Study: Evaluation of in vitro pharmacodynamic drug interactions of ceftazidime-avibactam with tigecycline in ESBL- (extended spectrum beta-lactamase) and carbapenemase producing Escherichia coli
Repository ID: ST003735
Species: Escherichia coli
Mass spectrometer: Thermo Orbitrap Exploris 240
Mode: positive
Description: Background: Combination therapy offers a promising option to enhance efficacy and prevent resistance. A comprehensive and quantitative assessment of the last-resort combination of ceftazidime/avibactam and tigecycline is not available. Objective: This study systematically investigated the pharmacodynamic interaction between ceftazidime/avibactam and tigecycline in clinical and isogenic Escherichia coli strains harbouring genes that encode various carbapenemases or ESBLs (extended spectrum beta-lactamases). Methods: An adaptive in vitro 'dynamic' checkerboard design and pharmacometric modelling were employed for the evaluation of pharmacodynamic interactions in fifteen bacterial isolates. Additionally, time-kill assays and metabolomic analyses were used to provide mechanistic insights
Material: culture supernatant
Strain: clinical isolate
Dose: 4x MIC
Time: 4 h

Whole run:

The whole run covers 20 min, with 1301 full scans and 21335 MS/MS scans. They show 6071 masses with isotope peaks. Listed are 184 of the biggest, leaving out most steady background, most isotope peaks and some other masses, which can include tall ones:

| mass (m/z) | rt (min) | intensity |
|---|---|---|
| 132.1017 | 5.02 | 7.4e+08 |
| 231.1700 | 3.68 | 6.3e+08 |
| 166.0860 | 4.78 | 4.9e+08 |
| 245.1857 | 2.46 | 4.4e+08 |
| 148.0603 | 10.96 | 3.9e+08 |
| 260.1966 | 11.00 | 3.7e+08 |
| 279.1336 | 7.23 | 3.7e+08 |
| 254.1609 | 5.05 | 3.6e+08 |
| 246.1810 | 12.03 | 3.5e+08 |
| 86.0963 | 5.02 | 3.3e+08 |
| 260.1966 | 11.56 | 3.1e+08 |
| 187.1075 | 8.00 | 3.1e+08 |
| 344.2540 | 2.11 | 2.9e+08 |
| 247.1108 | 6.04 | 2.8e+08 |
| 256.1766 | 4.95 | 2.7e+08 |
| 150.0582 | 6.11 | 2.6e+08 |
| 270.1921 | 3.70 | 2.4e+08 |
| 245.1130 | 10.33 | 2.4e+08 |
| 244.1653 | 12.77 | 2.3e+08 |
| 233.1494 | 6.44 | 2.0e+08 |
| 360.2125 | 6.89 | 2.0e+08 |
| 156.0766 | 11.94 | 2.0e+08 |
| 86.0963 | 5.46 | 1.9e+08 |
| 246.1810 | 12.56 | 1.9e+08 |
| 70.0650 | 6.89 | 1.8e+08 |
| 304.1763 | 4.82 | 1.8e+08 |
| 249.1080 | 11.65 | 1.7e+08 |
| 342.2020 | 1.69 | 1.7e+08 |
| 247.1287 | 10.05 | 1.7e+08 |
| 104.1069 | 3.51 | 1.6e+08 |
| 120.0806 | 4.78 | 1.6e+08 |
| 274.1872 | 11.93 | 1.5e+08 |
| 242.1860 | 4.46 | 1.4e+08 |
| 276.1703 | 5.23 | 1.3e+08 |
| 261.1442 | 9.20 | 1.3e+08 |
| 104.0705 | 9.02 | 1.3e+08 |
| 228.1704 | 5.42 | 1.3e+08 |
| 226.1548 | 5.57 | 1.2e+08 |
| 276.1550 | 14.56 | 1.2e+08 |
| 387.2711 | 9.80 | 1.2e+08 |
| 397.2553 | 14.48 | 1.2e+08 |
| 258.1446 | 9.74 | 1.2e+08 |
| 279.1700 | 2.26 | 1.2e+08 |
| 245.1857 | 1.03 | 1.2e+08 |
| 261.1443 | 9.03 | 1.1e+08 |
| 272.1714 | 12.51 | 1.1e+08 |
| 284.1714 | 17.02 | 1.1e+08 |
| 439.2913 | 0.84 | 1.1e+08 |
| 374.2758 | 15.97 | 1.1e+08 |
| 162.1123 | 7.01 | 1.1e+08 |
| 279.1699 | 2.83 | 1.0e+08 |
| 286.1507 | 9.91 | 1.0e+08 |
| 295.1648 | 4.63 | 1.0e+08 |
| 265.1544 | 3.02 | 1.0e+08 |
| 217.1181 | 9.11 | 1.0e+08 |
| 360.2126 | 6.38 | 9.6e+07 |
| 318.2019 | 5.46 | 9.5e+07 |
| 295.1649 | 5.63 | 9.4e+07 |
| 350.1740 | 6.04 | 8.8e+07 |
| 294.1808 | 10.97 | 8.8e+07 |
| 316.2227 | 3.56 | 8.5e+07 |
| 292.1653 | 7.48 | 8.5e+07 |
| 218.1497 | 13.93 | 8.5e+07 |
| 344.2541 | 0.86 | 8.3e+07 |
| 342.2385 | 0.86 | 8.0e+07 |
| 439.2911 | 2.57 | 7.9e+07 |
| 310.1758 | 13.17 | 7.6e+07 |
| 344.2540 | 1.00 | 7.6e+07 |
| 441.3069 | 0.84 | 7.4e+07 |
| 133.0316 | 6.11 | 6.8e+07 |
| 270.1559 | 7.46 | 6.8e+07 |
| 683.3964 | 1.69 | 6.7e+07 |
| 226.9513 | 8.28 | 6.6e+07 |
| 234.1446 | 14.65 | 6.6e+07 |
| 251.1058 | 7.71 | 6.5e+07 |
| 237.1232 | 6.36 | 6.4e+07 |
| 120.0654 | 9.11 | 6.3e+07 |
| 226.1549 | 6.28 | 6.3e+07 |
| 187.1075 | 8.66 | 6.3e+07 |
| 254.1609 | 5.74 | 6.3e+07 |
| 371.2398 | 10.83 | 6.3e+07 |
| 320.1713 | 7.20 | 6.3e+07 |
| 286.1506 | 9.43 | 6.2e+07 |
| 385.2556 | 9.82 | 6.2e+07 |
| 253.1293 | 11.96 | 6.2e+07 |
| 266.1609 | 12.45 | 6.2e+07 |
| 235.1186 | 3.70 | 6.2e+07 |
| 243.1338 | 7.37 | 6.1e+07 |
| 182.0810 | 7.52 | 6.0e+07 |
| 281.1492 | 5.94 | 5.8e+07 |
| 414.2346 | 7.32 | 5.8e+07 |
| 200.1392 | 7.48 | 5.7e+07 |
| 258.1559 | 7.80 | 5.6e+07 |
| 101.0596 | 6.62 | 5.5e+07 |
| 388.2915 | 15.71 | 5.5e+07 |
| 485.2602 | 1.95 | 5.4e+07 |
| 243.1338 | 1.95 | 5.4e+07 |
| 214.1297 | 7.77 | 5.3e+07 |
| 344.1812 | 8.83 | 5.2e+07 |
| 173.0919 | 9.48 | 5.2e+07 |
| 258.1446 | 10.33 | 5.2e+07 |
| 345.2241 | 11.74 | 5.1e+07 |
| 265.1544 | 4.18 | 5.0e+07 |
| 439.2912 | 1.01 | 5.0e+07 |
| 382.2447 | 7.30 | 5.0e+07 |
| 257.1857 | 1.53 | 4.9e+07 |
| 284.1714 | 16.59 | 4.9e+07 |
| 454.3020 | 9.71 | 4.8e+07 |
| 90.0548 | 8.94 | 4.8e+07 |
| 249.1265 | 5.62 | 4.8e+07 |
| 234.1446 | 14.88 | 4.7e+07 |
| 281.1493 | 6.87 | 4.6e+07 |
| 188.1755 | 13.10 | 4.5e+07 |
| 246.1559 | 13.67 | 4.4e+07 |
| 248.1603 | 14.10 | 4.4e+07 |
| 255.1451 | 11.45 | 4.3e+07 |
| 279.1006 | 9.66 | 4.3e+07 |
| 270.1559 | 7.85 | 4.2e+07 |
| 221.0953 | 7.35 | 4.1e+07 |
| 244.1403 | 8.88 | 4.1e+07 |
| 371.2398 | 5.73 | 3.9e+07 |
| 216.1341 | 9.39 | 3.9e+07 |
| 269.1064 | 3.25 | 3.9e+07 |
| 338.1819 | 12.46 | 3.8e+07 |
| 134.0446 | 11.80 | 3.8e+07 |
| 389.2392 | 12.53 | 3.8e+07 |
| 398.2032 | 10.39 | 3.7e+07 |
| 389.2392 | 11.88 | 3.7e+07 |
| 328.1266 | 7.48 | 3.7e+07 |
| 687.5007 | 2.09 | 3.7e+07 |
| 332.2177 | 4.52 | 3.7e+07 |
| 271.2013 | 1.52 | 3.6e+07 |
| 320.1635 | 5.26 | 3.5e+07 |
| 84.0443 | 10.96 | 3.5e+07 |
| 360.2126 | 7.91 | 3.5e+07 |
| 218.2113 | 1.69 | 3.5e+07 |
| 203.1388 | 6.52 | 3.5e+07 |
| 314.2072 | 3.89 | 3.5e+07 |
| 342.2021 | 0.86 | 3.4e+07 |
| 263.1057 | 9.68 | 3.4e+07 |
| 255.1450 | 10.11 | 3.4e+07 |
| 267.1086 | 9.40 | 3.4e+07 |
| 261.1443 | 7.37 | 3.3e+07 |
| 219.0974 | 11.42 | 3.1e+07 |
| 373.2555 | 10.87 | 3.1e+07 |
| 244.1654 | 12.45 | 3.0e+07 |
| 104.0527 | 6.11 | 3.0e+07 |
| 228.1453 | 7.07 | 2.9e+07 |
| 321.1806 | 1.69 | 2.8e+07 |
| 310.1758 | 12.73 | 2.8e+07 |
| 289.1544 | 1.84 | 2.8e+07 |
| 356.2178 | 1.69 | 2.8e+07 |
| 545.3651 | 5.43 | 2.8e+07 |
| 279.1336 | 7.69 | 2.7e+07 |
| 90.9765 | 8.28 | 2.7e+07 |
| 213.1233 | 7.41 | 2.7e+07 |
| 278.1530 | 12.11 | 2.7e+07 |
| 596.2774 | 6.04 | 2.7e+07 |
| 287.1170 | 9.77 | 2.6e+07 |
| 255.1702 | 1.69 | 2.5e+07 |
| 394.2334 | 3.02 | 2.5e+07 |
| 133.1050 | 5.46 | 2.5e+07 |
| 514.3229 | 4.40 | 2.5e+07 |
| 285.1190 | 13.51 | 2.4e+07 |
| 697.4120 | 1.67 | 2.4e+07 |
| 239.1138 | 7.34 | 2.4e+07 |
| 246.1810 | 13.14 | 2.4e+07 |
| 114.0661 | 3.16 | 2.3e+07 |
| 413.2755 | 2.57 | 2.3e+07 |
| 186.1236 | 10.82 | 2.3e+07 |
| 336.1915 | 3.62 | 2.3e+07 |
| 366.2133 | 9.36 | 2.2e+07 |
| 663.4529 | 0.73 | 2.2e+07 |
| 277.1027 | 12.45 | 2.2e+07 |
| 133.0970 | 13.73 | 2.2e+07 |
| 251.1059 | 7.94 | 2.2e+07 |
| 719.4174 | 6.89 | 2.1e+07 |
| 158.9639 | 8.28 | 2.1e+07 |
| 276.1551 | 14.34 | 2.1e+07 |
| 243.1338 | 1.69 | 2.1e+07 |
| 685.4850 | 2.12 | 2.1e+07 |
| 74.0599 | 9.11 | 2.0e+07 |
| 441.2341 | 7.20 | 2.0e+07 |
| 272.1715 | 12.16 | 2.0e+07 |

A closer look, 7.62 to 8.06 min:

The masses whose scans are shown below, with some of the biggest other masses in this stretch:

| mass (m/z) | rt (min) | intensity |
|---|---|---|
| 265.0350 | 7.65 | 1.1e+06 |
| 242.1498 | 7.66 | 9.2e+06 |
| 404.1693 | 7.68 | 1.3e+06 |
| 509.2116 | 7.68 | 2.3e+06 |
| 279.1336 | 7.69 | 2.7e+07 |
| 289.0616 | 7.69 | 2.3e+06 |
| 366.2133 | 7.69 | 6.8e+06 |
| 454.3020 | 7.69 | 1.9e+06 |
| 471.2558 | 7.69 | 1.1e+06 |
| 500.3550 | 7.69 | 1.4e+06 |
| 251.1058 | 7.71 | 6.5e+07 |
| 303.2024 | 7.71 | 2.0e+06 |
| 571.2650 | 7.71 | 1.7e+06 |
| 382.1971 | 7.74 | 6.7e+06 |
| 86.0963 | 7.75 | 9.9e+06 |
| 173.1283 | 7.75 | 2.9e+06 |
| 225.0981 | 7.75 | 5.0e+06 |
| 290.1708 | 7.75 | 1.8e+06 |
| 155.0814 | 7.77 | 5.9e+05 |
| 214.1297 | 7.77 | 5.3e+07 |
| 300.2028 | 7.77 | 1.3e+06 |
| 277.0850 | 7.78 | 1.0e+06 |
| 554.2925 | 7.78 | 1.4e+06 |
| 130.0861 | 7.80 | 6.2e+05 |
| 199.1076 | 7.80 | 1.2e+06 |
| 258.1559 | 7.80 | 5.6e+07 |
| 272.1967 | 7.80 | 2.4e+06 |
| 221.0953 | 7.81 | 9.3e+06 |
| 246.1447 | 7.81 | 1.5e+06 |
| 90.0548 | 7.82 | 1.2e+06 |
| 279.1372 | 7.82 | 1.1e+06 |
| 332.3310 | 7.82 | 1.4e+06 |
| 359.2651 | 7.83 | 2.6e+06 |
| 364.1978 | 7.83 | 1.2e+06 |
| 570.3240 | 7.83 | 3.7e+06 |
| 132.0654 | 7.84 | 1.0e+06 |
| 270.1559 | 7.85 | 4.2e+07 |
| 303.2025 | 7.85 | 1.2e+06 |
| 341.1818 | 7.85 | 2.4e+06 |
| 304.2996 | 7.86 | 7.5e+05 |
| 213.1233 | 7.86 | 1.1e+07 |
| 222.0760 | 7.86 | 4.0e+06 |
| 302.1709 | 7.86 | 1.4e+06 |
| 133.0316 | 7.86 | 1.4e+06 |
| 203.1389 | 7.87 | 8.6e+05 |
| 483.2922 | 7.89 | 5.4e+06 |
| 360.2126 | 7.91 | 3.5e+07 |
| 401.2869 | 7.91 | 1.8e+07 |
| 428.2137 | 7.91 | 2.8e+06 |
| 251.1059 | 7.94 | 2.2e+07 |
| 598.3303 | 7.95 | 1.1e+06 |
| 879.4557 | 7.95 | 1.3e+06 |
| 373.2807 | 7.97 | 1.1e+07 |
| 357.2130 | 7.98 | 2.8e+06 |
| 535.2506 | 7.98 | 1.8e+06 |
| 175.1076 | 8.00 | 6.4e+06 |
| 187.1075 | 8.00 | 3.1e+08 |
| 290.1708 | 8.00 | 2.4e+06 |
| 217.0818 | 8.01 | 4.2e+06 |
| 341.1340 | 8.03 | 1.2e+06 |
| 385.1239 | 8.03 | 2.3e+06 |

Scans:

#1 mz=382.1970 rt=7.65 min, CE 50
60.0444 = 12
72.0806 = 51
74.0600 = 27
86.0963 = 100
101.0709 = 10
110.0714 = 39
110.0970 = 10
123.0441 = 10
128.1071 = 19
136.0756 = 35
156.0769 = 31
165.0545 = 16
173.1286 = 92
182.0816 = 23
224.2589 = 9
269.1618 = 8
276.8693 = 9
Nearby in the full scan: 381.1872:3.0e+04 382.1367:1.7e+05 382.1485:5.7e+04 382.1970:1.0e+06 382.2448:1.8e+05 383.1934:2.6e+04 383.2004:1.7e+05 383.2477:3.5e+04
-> C18H28N3O6+; most likely C18H27N3O6 as [M+H]+. No structure assigned. Estimated probability 0.99.
Structure candidates for C18H27N3O6 [M+H]+, most likely first:
  Leu-Ser-Tyr, CC(C)CC(N)C(=O)NC(CO)C(=O)NC(Cc1ccc(O)cc1)C(=O)O 0.24
  Ile-Ser-Tyr, CCC(C)C(N)C(=O)NC(CO)C(=O)NC(Cc1ccc(O)cc1)C(=O)O 0.15
  none of these 0.61

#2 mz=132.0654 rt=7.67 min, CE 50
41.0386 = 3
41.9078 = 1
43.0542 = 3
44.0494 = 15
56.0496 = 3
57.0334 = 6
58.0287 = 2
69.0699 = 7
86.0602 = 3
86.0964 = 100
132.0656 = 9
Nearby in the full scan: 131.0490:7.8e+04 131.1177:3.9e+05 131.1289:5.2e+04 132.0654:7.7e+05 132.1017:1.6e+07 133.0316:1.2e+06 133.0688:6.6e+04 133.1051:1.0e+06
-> The ion is C5H10NO3+. Much of the strong signal is not assigned to this ion. The spectrum may be mixed.

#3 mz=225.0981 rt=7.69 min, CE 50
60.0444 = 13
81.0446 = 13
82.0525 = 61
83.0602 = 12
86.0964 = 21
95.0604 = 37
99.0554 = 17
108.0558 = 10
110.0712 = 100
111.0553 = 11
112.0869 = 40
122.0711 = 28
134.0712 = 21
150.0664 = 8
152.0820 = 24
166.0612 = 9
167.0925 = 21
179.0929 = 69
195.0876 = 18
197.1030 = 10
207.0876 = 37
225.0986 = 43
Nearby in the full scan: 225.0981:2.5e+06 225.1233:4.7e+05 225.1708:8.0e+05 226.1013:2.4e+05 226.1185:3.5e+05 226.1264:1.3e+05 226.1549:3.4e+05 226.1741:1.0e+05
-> The ion is C9H13N4O3+. Estimated probability 0.99.

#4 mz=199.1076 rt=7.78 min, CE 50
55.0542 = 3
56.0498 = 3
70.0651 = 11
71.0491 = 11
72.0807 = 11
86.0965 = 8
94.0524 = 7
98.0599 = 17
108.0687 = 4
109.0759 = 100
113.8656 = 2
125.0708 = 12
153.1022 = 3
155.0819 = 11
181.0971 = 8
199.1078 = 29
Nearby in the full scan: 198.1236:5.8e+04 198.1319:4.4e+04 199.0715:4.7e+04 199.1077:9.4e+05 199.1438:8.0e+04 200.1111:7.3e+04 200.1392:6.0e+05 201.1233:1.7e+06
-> The ion is C9H15N2O3+. Estimated probability 0.99.

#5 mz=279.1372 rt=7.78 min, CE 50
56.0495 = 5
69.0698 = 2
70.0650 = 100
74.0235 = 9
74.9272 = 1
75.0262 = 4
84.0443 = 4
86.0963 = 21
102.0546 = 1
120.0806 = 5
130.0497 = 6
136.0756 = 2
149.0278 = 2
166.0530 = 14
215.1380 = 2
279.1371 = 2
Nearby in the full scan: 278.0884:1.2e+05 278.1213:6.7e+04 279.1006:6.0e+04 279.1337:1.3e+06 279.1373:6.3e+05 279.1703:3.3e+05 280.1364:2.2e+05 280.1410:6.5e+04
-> C11H23N2O4S+; most likely C11H22N2O4S as [M+H]+. No structure assigned. Estimated probability 0.97.
Structure candidates for C11H22N2O4S [M+H]+, most likely first:
  Ile-Met(O), CCC(C)C(N)C(=O)NC(CC[S+](C)[O-])C(=O)O 0.32
  CC(C)CC(N)C(=O)NC(CCS(C)=O)C(=O)O 0.09
  none of these 0.59

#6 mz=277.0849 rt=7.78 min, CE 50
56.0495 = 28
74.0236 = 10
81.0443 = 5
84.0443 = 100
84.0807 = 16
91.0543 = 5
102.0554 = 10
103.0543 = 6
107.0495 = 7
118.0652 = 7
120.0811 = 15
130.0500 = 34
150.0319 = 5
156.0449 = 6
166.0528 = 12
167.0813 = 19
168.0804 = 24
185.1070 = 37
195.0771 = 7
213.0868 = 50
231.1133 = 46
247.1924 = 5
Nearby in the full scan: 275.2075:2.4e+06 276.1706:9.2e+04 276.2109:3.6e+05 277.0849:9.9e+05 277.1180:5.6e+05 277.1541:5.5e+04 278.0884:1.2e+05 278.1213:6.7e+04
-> The ion is C10H17N2O5S+. Estimated probability 0.98. Likely class: Carboxylic acids and derivatives.
Structure candidates, most likely first:
  C[S+]([O-])CCC(NC(=O)C(N)CCC(=O)O)C(=O)O as [M+H-H2O]+ 0.15
  CS(=O)CCC(NC(=O)C1CCC(=O)N1)C(=O)O as [M+H]+ (in silico) 0.06
  none of these 0.79

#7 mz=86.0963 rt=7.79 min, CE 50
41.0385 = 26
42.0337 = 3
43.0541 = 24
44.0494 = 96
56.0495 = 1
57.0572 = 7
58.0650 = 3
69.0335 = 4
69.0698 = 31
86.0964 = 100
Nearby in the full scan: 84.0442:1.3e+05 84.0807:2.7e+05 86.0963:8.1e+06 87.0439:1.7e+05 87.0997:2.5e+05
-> The ion is C5H12N+. Possibly formed in the source. Estimated probability 1.00.

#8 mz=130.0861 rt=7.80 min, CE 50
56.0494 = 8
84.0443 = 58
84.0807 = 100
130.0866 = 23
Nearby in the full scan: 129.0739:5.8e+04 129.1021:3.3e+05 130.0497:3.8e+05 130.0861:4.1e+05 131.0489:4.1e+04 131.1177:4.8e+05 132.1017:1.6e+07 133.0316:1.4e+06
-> The ion is C6H12NO2+. Possibly formed in the source. Estimated probability 1.00.

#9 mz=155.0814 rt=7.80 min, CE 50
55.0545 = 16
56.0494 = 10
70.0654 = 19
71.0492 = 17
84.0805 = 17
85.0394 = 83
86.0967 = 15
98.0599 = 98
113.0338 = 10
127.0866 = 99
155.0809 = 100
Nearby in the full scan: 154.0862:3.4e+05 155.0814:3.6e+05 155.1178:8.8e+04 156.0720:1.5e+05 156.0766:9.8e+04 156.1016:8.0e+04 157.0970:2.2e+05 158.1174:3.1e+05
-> The ion is C7H11N2O2+. Possibly formed in the source. Estimated probability 1.00.

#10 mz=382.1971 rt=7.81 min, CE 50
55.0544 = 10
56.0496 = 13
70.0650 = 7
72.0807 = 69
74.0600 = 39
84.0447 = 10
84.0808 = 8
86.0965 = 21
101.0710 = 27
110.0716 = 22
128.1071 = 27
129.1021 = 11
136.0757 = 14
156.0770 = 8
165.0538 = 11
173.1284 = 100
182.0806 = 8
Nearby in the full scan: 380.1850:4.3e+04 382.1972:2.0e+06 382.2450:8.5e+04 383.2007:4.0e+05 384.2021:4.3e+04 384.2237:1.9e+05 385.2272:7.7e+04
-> C18H28N3O6+; most likely C18H27N3O6 as [M+H]+. No structure assigned. Estimated probability 0.99.
Structure candidates for C18H27N3O6 [M+H]+, most likely first:
  Thr-Val-Tyr, CC(C)C(NC(=O)C(N)C(C)O)C(=O)NC(Cc1ccc(O)cc1)C(=O)O 0.50
  Val-Thr-Tyr, CC(C)C(N)C(=O)NC(C(=O)NC(Cc1ccc(O)cc1)C(=O)O)C(C)O 0.04
  none of these 0.46

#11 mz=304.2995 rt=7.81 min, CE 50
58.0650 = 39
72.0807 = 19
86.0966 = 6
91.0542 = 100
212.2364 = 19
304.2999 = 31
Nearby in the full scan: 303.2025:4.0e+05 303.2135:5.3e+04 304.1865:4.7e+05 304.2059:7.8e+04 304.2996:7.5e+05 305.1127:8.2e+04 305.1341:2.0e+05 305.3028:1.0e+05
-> The ion is C21H38N+. Estimated probability 1.00. Likely class: Benzene and substituted derivatives.

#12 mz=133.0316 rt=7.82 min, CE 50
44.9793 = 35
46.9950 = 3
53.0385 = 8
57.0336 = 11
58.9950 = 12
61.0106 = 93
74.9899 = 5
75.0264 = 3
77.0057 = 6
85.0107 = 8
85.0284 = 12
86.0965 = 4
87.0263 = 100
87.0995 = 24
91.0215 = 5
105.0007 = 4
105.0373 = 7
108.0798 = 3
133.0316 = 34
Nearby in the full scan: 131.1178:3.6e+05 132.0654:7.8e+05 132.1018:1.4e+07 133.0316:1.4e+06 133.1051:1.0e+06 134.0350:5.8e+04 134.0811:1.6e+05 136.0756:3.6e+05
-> The ion is C5H9O2S+. Possibly formed in the source. Estimated probability 1.00.

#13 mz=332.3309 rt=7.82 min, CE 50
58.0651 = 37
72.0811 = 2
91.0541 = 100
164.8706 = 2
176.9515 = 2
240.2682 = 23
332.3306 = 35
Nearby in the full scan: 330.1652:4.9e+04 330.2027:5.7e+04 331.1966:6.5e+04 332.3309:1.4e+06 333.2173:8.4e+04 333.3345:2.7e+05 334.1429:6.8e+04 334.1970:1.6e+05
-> The ion is C23H42N+. Estimated probability 1.00. Likely class: Benzene and substituted derivatives.

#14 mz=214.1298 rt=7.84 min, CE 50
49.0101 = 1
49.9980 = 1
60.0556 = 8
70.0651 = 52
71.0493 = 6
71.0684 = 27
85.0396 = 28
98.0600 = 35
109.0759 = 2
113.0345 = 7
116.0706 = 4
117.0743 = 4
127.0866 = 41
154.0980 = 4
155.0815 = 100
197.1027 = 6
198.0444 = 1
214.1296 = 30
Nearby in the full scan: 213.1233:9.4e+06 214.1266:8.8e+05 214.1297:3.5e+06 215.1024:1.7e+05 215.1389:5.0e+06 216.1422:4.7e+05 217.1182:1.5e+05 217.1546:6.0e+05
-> The ion is C8H16N5O2+. Estimated probability 1.00. Likely class: Carboxylic acids and derivatives.

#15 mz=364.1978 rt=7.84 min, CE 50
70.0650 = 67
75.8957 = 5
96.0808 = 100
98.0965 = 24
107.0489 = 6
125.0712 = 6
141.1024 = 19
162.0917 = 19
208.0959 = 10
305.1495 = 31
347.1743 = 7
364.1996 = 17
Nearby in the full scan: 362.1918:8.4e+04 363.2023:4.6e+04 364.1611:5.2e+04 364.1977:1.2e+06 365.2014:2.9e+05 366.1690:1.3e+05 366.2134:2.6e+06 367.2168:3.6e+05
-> C17H26N5O4+; most likely C17H25N5O4 as [M+H]+. No structure assigned. Estimated probability 0.85.

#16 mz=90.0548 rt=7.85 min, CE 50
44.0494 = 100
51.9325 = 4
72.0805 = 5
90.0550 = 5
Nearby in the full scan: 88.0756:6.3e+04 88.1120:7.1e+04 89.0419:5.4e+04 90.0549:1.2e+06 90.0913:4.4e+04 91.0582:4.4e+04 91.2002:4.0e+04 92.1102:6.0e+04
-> The ion is C3H8NO2+. Estimated probability 1.00.
Structure candidates for C3H7NO2 [M+H]+, most likely first:
  Alanine, CC(N)C(=O)O 0.05
  beta-Alanine, NCCC(=O)O 0.04
  Sarcosine, CNCC(=O)O 0.04
  none of these 0.87

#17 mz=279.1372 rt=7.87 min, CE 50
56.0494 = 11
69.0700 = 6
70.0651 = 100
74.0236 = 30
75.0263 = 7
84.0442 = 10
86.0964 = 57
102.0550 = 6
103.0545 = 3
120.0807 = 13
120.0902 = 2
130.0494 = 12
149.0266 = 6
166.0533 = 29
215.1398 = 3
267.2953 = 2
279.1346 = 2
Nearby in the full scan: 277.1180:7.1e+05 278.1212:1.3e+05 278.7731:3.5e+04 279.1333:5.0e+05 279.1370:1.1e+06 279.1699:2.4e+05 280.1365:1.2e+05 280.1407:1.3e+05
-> C11H23N2O4S+; most likely C11H22N2O4S as [M+H]+. No structure assigned. Estimated probability 0.99.
Structure candidates for C11H22N2O4S [M+H]+, most likely first:
  Ile-Met(O), CCC(C)C(N)C(=O)NC(CC[S+](C)[O-])C(=O)O 0.32
  CC(C)CC(N)C(=O)NC(CCS(C)=O)C(=O)O 0.09
  none of these 0.59

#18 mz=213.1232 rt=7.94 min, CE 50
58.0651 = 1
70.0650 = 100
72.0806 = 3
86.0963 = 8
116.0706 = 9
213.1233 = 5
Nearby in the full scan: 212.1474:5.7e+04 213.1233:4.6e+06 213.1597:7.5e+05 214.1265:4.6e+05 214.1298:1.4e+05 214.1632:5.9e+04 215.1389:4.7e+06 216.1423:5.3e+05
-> The ion is C10H17N2O3+. Possibly formed in the source. Estimated probability 1.00.

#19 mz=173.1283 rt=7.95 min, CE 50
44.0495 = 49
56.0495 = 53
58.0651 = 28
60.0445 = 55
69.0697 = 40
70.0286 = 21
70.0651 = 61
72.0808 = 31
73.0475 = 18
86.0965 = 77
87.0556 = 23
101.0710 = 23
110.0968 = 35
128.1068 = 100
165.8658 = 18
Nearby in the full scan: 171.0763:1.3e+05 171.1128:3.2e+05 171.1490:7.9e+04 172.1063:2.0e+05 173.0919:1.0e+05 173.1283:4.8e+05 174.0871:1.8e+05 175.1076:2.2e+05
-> The ion is C8H17N2O2+. Estimated probability 0.99.

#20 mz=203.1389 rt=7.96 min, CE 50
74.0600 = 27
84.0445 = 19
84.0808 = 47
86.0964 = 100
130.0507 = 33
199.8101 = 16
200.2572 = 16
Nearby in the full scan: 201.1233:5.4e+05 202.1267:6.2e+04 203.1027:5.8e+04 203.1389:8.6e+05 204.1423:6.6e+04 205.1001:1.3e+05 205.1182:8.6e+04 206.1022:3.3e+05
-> C9H19N2O3+; most likely C9H18N2O3 as [M+H]+. No structure assigned. Estimated probability 0.91.

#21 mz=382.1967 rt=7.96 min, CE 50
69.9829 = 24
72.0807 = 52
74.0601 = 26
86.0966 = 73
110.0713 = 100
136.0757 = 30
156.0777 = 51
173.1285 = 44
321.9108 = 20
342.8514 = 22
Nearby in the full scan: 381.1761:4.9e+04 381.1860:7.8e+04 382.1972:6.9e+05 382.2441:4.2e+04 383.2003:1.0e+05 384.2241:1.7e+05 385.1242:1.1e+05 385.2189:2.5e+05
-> C18H28N3O6+; most likely C18H27N3O6 as [M+H]+. No structure assigned. Estimated probability 0.96.

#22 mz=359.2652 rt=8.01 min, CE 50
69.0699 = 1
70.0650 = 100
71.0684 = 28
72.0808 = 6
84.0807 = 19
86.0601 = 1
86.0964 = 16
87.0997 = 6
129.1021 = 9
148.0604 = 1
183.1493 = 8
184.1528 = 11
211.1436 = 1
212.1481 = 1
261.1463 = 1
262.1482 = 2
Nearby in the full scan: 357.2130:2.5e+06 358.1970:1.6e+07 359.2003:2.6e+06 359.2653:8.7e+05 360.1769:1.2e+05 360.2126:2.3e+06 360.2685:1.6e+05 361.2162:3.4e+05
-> C17H35N4O4+; most likely C17H34N4O4 as [M+H]+. No structure assigned. Estimated probability 0.98.

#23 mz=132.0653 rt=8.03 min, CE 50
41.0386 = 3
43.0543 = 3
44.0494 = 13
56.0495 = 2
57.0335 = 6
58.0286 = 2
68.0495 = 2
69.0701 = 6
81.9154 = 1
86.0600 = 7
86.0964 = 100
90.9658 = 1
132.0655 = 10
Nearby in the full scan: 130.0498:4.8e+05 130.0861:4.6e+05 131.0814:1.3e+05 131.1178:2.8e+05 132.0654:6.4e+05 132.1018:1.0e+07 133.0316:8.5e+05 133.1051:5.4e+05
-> The ion is C5H10NO3+. Much of the strong signal is not assigned to this ion. The spectrum may be mixed.

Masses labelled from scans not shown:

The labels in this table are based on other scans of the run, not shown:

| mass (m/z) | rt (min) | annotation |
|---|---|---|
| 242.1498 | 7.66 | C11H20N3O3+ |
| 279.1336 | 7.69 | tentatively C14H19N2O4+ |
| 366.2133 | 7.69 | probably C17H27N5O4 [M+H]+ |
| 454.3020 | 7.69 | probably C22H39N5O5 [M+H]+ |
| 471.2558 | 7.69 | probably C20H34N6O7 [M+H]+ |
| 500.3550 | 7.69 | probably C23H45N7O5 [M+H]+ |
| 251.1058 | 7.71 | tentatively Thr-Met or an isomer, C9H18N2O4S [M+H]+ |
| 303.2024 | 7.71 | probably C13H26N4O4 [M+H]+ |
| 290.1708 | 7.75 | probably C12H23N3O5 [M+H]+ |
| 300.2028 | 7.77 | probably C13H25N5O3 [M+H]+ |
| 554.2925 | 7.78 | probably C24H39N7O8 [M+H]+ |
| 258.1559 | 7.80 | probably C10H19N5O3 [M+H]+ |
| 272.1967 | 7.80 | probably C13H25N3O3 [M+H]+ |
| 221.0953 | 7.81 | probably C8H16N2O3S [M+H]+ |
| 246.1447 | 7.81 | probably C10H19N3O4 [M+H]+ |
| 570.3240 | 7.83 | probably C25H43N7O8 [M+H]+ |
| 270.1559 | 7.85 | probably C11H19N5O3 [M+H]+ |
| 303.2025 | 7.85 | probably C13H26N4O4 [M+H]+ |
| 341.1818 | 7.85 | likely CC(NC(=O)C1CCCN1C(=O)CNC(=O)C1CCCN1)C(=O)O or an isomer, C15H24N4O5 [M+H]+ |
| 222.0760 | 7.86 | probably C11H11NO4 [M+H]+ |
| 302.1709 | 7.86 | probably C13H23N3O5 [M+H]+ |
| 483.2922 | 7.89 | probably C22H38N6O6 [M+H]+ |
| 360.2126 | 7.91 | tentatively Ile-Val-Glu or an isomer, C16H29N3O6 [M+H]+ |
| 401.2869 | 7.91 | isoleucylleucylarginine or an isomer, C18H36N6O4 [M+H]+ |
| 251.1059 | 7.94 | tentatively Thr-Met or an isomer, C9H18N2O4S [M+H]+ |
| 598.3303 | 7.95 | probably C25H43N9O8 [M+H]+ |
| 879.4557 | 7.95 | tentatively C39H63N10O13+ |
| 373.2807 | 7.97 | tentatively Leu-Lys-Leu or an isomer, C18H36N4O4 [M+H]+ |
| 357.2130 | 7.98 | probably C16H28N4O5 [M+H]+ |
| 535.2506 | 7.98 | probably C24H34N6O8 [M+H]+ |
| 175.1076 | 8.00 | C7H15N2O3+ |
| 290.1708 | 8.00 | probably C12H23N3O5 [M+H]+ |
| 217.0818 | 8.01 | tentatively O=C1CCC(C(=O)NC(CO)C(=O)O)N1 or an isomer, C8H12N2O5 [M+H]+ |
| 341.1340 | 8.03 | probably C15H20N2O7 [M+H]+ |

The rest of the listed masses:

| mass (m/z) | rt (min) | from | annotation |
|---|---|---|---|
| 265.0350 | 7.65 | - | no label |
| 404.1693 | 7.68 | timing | probably [M+K]+ of the molecule that gives 366.2133 (C17H27N5O4) |
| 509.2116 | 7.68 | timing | probably [M+K]+ of the molecule that gives 471.2558 (C20H34N6O7) |
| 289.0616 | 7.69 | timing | probably [M+K]+ of the molecule that gives 251.1058 (tentatively Thr-Met or an isomer) |
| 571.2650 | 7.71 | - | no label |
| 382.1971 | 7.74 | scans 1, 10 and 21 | probably C18H27N3O6 [M+H]+ |
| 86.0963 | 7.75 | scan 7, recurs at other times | C5H12N+ (perhaps background, or a peak's tail) |
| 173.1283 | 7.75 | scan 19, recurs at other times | C8H17N2O2+ (perhaps background, or a peak's tail) |
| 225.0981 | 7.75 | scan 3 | C9H13N4O3+ |
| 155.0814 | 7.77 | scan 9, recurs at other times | C7H11N2O2+ (perhaps background, or a peak's tail) |
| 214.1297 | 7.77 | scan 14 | C8H16N5O2+ |
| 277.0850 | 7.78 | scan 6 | C10H17N2O5S+ |
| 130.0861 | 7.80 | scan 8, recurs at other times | C6H12NO2+ (perhaps background, or a peak's tail) |
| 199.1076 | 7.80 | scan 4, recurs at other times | C9H15N2O3+ (perhaps background, or a peak's tail) |
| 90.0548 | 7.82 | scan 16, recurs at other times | C3H8NO2+ (perhaps background, or a peak's tail) |
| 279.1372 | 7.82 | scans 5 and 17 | probably C11H22N2O4S [M+H]+ |
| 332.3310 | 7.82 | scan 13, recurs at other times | C23H42N+ (perhaps background, or a peak's tail) |
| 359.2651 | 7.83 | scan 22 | probably C17H34N4O4 [M+H]+ |
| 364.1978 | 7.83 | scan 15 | probably C17H25N5O4 [M+H]+ |
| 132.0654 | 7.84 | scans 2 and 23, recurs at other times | probably C5H10NO3+ (the spectrum may be mixed) (perhaps background, or a peak's tail) |
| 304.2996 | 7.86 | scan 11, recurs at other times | C21H38N+ (perhaps background, or a peak's tail) |
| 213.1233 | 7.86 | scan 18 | C10H17N2O3+ |
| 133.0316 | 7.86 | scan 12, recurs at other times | C5H9O2S+ (perhaps background, or a peak's tail) |
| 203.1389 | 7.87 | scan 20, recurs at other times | probably C9H18N2O3 [M+H]+ (perhaps background, or a peak's tail) |
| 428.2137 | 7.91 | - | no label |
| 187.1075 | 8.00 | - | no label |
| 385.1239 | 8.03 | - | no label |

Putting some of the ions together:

- At 7.69 min, 2 masses probably come from one molecule, C17H27N5O4: 366.2133 [M+H]+ and 404.1693 [M+K]+.
- At 7.69 min, 2 masses probably come from one molecule, C20H34N6O7: 471.2558 [M+H]+ and 509.2116 [M+K]+.
- At 7.71 min, 2 masses probably come from one molecule, tentatively Thr-Met or an isomer (C9H18N2O4S): 251.1058 [M+H]+ and 289.0616 [M+K]+.